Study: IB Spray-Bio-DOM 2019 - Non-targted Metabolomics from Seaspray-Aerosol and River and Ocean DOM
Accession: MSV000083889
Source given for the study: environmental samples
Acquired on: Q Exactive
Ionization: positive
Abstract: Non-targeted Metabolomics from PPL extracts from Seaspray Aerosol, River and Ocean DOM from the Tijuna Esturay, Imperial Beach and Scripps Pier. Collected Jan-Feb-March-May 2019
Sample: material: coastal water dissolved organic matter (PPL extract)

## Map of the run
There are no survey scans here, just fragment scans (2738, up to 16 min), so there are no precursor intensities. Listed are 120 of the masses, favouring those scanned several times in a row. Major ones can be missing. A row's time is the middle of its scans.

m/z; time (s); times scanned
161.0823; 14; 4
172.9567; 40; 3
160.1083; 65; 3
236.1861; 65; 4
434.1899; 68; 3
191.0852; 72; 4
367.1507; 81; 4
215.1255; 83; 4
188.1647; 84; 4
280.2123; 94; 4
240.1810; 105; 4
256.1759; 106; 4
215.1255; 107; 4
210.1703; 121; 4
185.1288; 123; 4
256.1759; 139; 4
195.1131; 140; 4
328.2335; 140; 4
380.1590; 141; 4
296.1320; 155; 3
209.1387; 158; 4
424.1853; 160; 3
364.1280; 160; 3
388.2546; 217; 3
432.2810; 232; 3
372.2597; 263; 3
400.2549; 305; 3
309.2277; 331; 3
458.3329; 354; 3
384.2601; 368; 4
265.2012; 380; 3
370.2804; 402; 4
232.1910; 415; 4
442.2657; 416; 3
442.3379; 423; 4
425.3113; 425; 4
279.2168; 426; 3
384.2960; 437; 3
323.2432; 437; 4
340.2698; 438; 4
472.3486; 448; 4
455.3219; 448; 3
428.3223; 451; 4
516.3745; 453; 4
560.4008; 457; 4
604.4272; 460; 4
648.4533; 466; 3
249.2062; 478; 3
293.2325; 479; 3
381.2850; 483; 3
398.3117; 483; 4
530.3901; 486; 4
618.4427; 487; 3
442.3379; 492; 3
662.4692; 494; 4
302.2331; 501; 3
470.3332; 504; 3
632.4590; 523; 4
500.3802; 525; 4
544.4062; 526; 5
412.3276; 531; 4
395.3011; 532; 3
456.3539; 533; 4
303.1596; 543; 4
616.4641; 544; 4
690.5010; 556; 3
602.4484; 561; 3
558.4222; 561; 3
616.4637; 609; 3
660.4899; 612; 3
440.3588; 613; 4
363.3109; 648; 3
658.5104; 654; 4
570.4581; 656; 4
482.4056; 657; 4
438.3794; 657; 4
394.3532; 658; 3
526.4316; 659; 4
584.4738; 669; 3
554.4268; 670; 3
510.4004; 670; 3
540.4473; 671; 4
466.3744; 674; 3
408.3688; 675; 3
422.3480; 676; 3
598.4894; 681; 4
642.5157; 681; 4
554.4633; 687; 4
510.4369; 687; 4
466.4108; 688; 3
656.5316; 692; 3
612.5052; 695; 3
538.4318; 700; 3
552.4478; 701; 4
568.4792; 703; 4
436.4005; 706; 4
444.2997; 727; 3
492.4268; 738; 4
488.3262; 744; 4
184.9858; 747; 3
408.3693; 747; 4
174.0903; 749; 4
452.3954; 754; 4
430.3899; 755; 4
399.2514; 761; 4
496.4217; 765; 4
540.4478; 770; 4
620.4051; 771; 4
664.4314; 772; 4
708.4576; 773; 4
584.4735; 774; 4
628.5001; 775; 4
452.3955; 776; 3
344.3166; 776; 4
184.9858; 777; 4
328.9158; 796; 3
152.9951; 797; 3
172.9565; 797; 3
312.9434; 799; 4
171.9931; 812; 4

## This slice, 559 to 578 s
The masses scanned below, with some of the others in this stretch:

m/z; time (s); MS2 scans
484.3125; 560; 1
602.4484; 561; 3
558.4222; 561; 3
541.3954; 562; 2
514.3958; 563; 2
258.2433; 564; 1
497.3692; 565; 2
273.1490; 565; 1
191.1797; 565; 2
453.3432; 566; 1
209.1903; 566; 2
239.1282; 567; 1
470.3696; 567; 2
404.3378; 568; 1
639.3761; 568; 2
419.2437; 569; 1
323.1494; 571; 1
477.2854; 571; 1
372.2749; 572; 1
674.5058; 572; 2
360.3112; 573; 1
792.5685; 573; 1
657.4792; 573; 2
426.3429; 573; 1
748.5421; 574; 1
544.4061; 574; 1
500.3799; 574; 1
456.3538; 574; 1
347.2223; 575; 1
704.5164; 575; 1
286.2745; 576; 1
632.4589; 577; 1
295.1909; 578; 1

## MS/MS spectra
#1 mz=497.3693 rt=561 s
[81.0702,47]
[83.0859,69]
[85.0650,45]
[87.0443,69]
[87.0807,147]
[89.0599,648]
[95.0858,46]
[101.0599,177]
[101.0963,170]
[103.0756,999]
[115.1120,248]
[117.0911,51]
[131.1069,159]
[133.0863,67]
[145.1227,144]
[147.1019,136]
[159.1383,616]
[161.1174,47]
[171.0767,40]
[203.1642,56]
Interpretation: Tentative composition C25H53O9+.
Fragment ions: 203.1642 C11H23O3+; 161.1174 C8H17O3+; 159.1383 C9H19O2+; 147.1019 C7H15O3+; 145.1227 C8H17O2+; 131.1069 C7H15O2+; 117.0911 C6H13O2+; 115.1120 C7H15O+; 103.0756 C5H11O2+; 101.0963 C6H13O+; 101.0599 C5H9O2+; 95.0858 C7H11+; 89.0599 C4H9O2+; 87.0807 C5H11O+; 87.0443 C4H7O2+; 85.0650 C5H9O+; 83.0859 C6H11+; 81.0702 C6H9+

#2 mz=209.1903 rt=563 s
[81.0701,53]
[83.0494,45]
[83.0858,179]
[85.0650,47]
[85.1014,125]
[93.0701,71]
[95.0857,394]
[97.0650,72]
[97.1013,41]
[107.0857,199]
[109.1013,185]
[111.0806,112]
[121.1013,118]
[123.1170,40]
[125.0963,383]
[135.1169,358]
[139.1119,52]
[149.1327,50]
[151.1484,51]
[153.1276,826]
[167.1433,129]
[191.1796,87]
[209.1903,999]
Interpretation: Composition C14H25O+; not identified further.
Fragment ions: 209.1903 C14H25O+ precursor; 191.1796 C14H23+; 167.1433 C11H19O+; 153.1276 C10H17O+; 151.1484 C11H19+; 149.1327 C11H17+; 139.1119 C9H15O+; 135.1169 C10H15+; 125.0963 C8H13O+; 123.1170 C9H15+; 121.1013 C9H13+; 111.0806 C7H11O+; 109.1013 C8H13+; 107.0857 C8H11+; 97.1013 C7H13+; 97.0650 C6H9O+; 95.0857 C7H11+; 93.0701 C7H9+; 85.1014 C6H13+; 85.0650 C5H9O+; 83.0858 C6H11+; 83.0494 C5H7O+; 81.0701 C6H9+

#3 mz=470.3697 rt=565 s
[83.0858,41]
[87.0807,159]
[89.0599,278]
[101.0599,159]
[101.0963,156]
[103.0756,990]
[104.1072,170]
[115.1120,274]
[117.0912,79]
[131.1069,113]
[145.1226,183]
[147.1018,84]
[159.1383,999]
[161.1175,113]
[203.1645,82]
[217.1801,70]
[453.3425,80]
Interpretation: Ion C23H52NO8+, likely [M+NH4]+ of C23H48O8; structure open.
Fragment ions: 453.3425 C23H49O8+; 217.1801 C12H25O3+; 203.1645 C11H23O3+; 161.1175 C8H17O3+; 159.1383 C9H19O2+; 147.1018 C7H15O3+; 145.1226 C8H17O2+; 131.1069 C7H15O2+; 117.0912 C6H13O2+; 115.1120 C7H15O+; 103.0756 C5H11O2+; 101.0963 C6H13O+; 101.0599 C5H9O2+; 89.0599 C4H9O2+; 87.0807 C5H11O+; 83.0858 C6H11+

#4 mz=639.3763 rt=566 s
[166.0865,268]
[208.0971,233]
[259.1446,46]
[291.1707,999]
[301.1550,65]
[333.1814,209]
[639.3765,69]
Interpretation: Low-mass fragments fit 166.0865 C9H12NO2+. Ranked ion formulas (unconfirmed): C35H51N4O7+ 0.29.

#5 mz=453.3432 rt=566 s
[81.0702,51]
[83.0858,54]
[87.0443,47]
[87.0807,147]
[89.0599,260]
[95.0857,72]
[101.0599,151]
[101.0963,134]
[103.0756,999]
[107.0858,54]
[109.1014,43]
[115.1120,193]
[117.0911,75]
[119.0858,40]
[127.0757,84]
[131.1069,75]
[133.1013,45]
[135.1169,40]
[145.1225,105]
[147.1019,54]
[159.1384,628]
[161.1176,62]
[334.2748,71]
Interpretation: Appears at about the same time as scan 3, and together they fit one molecule, C23H48O8, as [M+NH4]+ there and [M+H]+ here. So this ion is probably C23H49O8+.
Fragment ions: 161.1176 C8H17O3+; 159.1384 C9H19O2+; 147.1019 C7H15O3+; 145.1225 C8H17O2+; 135.1169 C10H15+; 131.1069 C7H15O2+; 127.0757 C7H11O2+; 119.0858 C9H11+; 117.0911 C6H13O2+; 115.1120 C7H15O+; 109.1014 C8H13+; 107.0858 C8H11+; 103.0756 C5H11O2+; 101.0963 C6H13O+; 101.0599 C5H9O2+; 95.0857 C7H11+; 89.0599 C4H9O2+; 87.0807 C5H11O+; 87.0443 C4H7O2+; 83.0858 C6H11+; 81.0702 C6H9+

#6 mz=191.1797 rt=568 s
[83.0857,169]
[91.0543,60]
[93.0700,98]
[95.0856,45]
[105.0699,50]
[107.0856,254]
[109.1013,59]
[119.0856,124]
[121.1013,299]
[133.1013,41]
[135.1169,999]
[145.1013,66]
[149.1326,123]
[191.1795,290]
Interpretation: Composition C14H23+; not identified further.
Fragment ions: 191.1795 C14H23+ precursor; 149.1326 C11H17+; 135.1169 C10H15+; 121.1013 C9H13+; 119.0856 C9H11+; 109.1013 C8H13+; 107.0856 C8H11+; 105.0699 C8H9+; 95.0856 C7H11+; 93.0700 C7H9+; 91.0543 C7H7+; 83.0857 C6H11+

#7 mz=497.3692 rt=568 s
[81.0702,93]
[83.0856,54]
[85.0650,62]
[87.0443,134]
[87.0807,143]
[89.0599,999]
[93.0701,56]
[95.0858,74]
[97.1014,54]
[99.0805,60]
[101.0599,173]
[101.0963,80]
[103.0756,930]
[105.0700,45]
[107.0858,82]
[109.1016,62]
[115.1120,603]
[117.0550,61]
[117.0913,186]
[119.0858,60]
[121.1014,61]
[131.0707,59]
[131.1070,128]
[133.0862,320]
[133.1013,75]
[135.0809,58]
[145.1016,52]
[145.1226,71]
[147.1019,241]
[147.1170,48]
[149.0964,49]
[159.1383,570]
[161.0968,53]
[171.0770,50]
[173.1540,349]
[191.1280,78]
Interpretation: Ion C25H53O9+, likely [M+H]+ of C25H52O9; structure open.
Fragment ions: 191.1280 C9H19O4+; 173.1540 C10H21O2+; 161.0968 C11H13O+; 159.1383 C9H19O2+; 149.0964 C10H13O+; 147.1170 C11H15+; 147.1019 C7H15O3+; 145.1226 C8H17O2+; 145.1016 C11H13+; 135.0809 C9H11O+; 131.1070 C7H15O2+; 131.0707 C6H11O3+; 121.1014 C9H13+; 119.0858 C9H11+; 117.0913 C6H13O2+; 117.0550 C5H9O3+; 115.1120 C7H15O+; 109.1016 C8H13+; 107.0858 C8H11+; 105.0700 C8H9+; 103.0756 C5H11O2+; 101.0963 C6H13O+; 101.0599 C5H9O2+; 99.0805 C6H11O+; 97.1014 C7H13+; 95.0858 C7H11+; 93.0701 C7H9+; 89.0599 C4H9O2+; 87.0807 C5H11O+; 87.0443 C4H7O2+; 85.0650 C5H9O+; 83.0856 C6H11+; 81.0702 C6H9+

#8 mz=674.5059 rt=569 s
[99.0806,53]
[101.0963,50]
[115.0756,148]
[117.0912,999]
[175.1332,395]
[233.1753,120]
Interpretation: [M+NH4]+ of C33H68O12, probably PPG (11), CC(O)COC(C)COC(C)COC(C)COC(C)COC(C)COC(C)COC(C)COC(C)COC(C)COC(C)CO.
Ranked candidates for C33H68O12 [M+NH4]+: PPG (11), CC(O)COC(C)COC(C)COC(C)COC(C)COC(C)COC(C)COC(C)COC(C)COC(C)COC(C)CO, p=0.71; something else, p=0.29
Fragment ions: 233.1753 C12H25O4+; 175.1332 C9H19O3+; 117.0912 C6H13O2+; 115.0756 C6H11O2+; 101.0963 C6H13O+; 99.0806 C6H11O+

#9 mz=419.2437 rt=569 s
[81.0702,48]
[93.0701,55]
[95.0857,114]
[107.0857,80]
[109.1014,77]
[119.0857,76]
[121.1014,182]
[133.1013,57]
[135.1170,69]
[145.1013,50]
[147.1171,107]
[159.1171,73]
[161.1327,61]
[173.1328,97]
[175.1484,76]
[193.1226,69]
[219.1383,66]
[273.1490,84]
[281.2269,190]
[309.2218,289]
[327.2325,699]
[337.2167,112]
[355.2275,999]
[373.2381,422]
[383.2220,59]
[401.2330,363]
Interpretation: Composition C24H35O6+; not identified further.
Fragment ions: 401.2330 C24H33O5+; 383.2220 C24H31O4+; 373.2381 C23H33O4+; 355.2275 C23H31O3+; 337.2167 C23H29O2+; 327.2325 C22H31O2+; 309.2218 C22H29O+; 281.2269 C21H29+; 273.1490 C17H21O3+; 219.1383 C14H19O2+; 193.1226 C12H17O2+; 175.1484 C13H19+; 173.1328 C13H17+; 161.1327 C12H17+; 159.1171 C12H15+; 147.1171 C11H15+; 145.1013 C11H13+; 135.1170 C10H15+; 121.1014 C9H13+; 119.0857 C9H11+; 109.1014 C8H13+; 107.0857 C8H11+; 95.0857 C7H11+; 93.0701 C7H9+; 81.0702 C6H9+

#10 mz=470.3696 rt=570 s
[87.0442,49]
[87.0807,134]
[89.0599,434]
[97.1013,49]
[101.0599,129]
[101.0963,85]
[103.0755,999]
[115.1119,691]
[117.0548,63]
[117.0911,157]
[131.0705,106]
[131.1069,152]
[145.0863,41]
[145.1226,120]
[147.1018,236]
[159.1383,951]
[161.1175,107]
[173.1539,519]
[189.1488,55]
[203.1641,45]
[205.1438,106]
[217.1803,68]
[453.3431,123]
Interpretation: Ion C23H52NO8+, likely [M+NH4]+ of C23H48O8; structure open. Likely class: Organooxygen compounds.
Fragment ions: 453.3431 C23H49O8+; 217.1803 C12H25O3+; 205.1438 C10H21O4+; 203.1641 C11H23O3+; 189.1488 C10H21O3+; 173.1539 C10H21O2+; 161.1175 C8H17O3+; 159.1383 C9H19O2+; 147.1018 C7H15O3+; 145.1226 C8H17O2+; 145.0863 C7H13O3+; 131.1069 C7H15O2+; 131.0705 C6H11O3+; 117.0911 C6H13O2+; 117.0548 C5H9O3+; 115.1119 C7H15O+; 103.0755 C5H11O2+; 101.0963 C6H13O+; 101.0599 C5H9O2+; 97.1013 C7H13+; 89.0599 C4H9O2+; 87.0807 C5H11O+; 87.0442 C4H7O2+

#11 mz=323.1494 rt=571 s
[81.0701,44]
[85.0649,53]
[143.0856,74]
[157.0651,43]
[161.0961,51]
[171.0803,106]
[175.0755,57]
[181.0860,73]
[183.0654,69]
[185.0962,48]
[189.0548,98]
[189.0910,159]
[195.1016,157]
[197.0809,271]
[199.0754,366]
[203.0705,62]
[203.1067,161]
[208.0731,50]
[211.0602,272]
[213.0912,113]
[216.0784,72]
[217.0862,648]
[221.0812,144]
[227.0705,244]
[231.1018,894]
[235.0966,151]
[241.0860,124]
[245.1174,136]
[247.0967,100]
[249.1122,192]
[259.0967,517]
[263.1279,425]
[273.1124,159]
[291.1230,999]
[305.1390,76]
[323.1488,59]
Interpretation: Tentatively COC(=O)CCC(C)=CCC1=C(C)C(=O)C(OC)=C(OC)C1=O or a related isomer (C17H22O6, [M+H]+).
Ranked candidates for C17H22O6 [M+H]+: COC(=O)CCC(C)=CCC1=C(C)C(=O)C(OC)=C(OC)C1=O, p=0.35; COC(=O)C1CCC(C2=C(C)C(=O)C(OC)=C(OC)C2=O)CC1, p=0.03; something else, p=0.62
Fragment ions: 323.1488 C17H23O6+ precursor; 305.1390 C17H21O5+; 291.1230 C16H19O5+; 273.1124 C16H17O4+; 263.1279 C15H19O4+; 259.0967 C15H15O4+; 249.1122 C14H17O4+; 247.0967 C14H15O4+; 245.1174 C15H17O3+; 241.0860 C15H13O3+; 235.0966 C13H15O4+; 231.1018 C14H15O3+; 227.0705 C14H11O3+; 221.0812 C12H13O4+; 217.0862 C13H13O3+; 213.0912 C14H13O2+; 211.0602 C10H11O5+; 203.1067 C13H15O2+; 203.0705 C12H11O3+; 197.0809 C10H13O4+; 195.1016 C11H15O3+; 189.0910 C12H13O2+; 189.0548 C11H9O3+; 185.0962 C13H13O+; 183.0654 C9H11O4+; 181.0860 C10H13O3+; 175.0755 C11H11O2+; 171.0803 C12H11O+; 161.0961 C11H13O+; 157.0651 C11H9O+; 143.0856 C11H11+; 85.0649 C5H9O+; 81.0701 C6H9+

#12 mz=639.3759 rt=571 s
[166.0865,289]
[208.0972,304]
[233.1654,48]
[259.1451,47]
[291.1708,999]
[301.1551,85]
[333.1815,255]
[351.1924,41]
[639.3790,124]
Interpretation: Low-mass fragments fit 166.0865 C9H12NO2+. Ranked ion formulas (unconfirmed): C35H51N4O7+ 0.26.

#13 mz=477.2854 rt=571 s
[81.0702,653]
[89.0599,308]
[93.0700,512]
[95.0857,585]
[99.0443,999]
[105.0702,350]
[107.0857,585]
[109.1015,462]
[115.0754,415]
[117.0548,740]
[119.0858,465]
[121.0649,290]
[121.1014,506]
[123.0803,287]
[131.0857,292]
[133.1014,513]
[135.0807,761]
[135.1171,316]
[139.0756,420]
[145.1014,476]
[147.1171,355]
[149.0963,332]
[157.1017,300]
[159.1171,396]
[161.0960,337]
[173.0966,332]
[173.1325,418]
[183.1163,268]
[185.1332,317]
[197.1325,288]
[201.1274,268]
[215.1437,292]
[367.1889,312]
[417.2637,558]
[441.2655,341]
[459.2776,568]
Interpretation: Composition C27H41O7+; not identified further.
Fragment ions: 441.2655 C27H37O5+; 417.2637 C25H37O5+; 215.1437 C15H19O+; 201.1274 C14H17O+; 197.1325 C15H17+; 185.1332 C14H17+; 183.1163 C14H15+; 173.1325 C13H17+; 173.0966 C12H13O+; 161.0960 C11H13O+; 159.1171 C12H15+; 157.1017 C12H13+; 149.0963 C10H13O+; 147.1171 C11H15+; 145.1014 C11H13+; 139.0756 C8H11O2+; 135.1171 C10H15+; 135.0807 C9H11O+; 131.0857 C10H11+; 123.0803 C8H11O+; 121.1014 C9H13+; 121.0649 C8H9O+; 119.0858 C9H11+; 117.0548 C5H9O3+; 115.0754 C6H11O2+; 109.1015 C8H13+; 107.0857 C8H11+; 105.0702 C8H9+; 99.0443 C5H7O2+; 95.0857 C7H11+; 93.0700 C7H9+; 81.0702 C6H9+

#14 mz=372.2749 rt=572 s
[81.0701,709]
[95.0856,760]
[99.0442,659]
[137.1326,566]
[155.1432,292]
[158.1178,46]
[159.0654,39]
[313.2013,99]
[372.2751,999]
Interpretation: Composition C20H38NO5+; not identified further.
Fragment ions: 372.2751 C20H38NO5+ precursor; 313.2013 C17H29O5+; 159.0654 C7H11O4+; 158.1178 C8H16NO2+; 155.1432 C10H19O+; 137.1326 C10H17+; 99.0442 C5H7O2+; 95.0856 C7H11+; 81.0701 C6H9+

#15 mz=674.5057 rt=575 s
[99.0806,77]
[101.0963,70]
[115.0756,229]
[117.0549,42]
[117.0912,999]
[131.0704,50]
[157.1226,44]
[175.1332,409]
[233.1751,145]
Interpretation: [M+NH4]+ of C33H68O12, probably PPG (11), CC(O)COC(C)COC(C)COC(C)COC(C)COC(C)COC(C)COC(C)COC(C)COC(C)COC(C)CO. Likely class: Organooxygen compounds.
Ranked candidates for C33H68O12 [M+NH4]+: PPG (11), CC(O)COC(C)COC(C)COC(C)COC(C)COC(C)COC(C)COC(C)COC(C)COC(C)COC(C)CO, p=0.71; something else, p=0.29
Fragment ions: 233.1751 C12H25O4+; 175.1332 C9H19O3+; 157.1226 C9H17O2+; 131.0704 C6H11O3+; 117.0912 C6H13O2+; 117.0549 C5H9O3+; 115.0756 C6H11O2+; 101.0963 C6H13O+; 99.0806 C6H11O+

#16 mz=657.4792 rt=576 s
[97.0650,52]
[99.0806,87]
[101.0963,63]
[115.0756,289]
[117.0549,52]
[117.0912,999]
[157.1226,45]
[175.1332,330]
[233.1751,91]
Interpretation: Elutes with scan 8, and together they fit one molecule, C33H68O12, as [M+NH4]+ there and [M+H]+ here. [M+H]+ of C33H68O12, probably PPG (11), CC(O)COC(C)COC(C)COC(C)COC(C)COC(C)COC(C)COC(C)COC(C)COC(C)COC(C)CO.
Ranked candidates for C33H68O12 [M+H]+: PPG (11), CC(O)COC(C)COC(C)COC(C)COC(C)COC(C)COC(C)COC(C)COC(C)COC(C)COC(C)CO, p=0.89; something else, p=0.11
Fragment ions: 233.1751 C12H25O4+; 175.1332 C9H19O3+; 157.1226 C9H17O2+; 117.0912 C6H13O2+; 117.0549 C5H9O3+; 115.0756 C6H11O2+; 101.0963 C6H13O+; 99.0806 C6H11O+; 97.0650 C6H9O+

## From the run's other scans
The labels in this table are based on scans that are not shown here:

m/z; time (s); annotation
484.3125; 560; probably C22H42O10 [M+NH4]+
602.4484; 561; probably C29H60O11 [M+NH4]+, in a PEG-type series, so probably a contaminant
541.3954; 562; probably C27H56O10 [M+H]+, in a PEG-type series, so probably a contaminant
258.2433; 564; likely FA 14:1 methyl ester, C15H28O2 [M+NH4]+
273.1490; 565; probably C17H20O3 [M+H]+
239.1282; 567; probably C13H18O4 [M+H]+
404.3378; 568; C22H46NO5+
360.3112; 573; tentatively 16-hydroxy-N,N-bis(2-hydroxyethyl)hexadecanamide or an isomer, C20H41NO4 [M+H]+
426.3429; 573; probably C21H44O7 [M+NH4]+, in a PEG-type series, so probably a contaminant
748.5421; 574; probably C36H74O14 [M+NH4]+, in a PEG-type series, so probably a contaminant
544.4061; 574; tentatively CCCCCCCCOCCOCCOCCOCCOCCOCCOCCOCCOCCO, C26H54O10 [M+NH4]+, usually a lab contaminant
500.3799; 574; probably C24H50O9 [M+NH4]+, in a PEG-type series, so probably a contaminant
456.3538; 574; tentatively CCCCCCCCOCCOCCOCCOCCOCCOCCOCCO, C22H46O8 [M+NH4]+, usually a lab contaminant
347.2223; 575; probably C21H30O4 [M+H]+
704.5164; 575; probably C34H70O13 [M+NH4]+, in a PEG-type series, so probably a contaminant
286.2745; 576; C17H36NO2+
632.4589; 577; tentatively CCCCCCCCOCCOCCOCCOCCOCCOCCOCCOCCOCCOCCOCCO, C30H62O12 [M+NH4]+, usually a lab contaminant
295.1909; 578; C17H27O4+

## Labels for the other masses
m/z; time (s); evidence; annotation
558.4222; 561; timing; probably [M+NH4]+ of the molecule that gives 541.3954 (C27H56O10), in a PEG-type series, so probably a contaminant
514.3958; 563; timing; probably [M+NH4]+ of the molecule that gives 497.3692 (C25H52O9), in a PEG-type series, so probably a contaminant
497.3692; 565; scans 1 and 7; probably C25H52O9 [M+H]+, in a PEG-type series, so probably a contaminant
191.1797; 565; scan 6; C14H23+
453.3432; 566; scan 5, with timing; probably [M+H]+ of the molecule that gives 470.3696 (C23H48O8), in a PEG-type series, so probably a contaminant
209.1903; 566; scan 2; C14H25O+
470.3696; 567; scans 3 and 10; probably C23H48O8 [M+NH4]+, in a PEG-type series, so probably a contaminant
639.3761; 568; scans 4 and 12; unlabelled
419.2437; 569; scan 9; C24H35O6+
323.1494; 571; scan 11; tentatively COC(=O)CCC(C)=CCC1=C(C)C(=O)C(OC)=C(OC)C1=O or an isomer, C17H22O6 [M+H]+
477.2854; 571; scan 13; C27H41O7+
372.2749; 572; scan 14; C20H38NO5+
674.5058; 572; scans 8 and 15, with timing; probably [M+NH4]+ of the molecule that gives 657.4792 (likely PPG (11)), usually a lab contaminant
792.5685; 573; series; likely an ethoxylated polymer, one of a series with steps of C2H4O
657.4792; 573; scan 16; likely PPG (11), C33H68O12 [M+H]+, usually a lab contaminant

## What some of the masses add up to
- At 562 s, 2 masses probably come from one molecule, C27H56O10, in a PEG-type series, so probably a contaminant: 541.3954 [M+H]+ and 558.4222 [M+NH4]+.
- At 565 s, 2 masses probably come from one molecule, C25H52O9, in a PEG-type series, so probably a contaminant: 497.3692 [M+H]+ and 514.3958 [M+NH4]+.
- At 567 s, 2 masses probably come from one molecule, C23H48O8, in a PEG-type series, so probably a contaminant: 470.3696 [M+NH4]+ and 453.3432 [M+H]+.
- At 573 s, 2 masses probably come from one molecule, likely PPG (11) (C33H68O12), usually a lab contaminant: 657.4792 [M+H]+ and 674.5058 [M+NH4]+.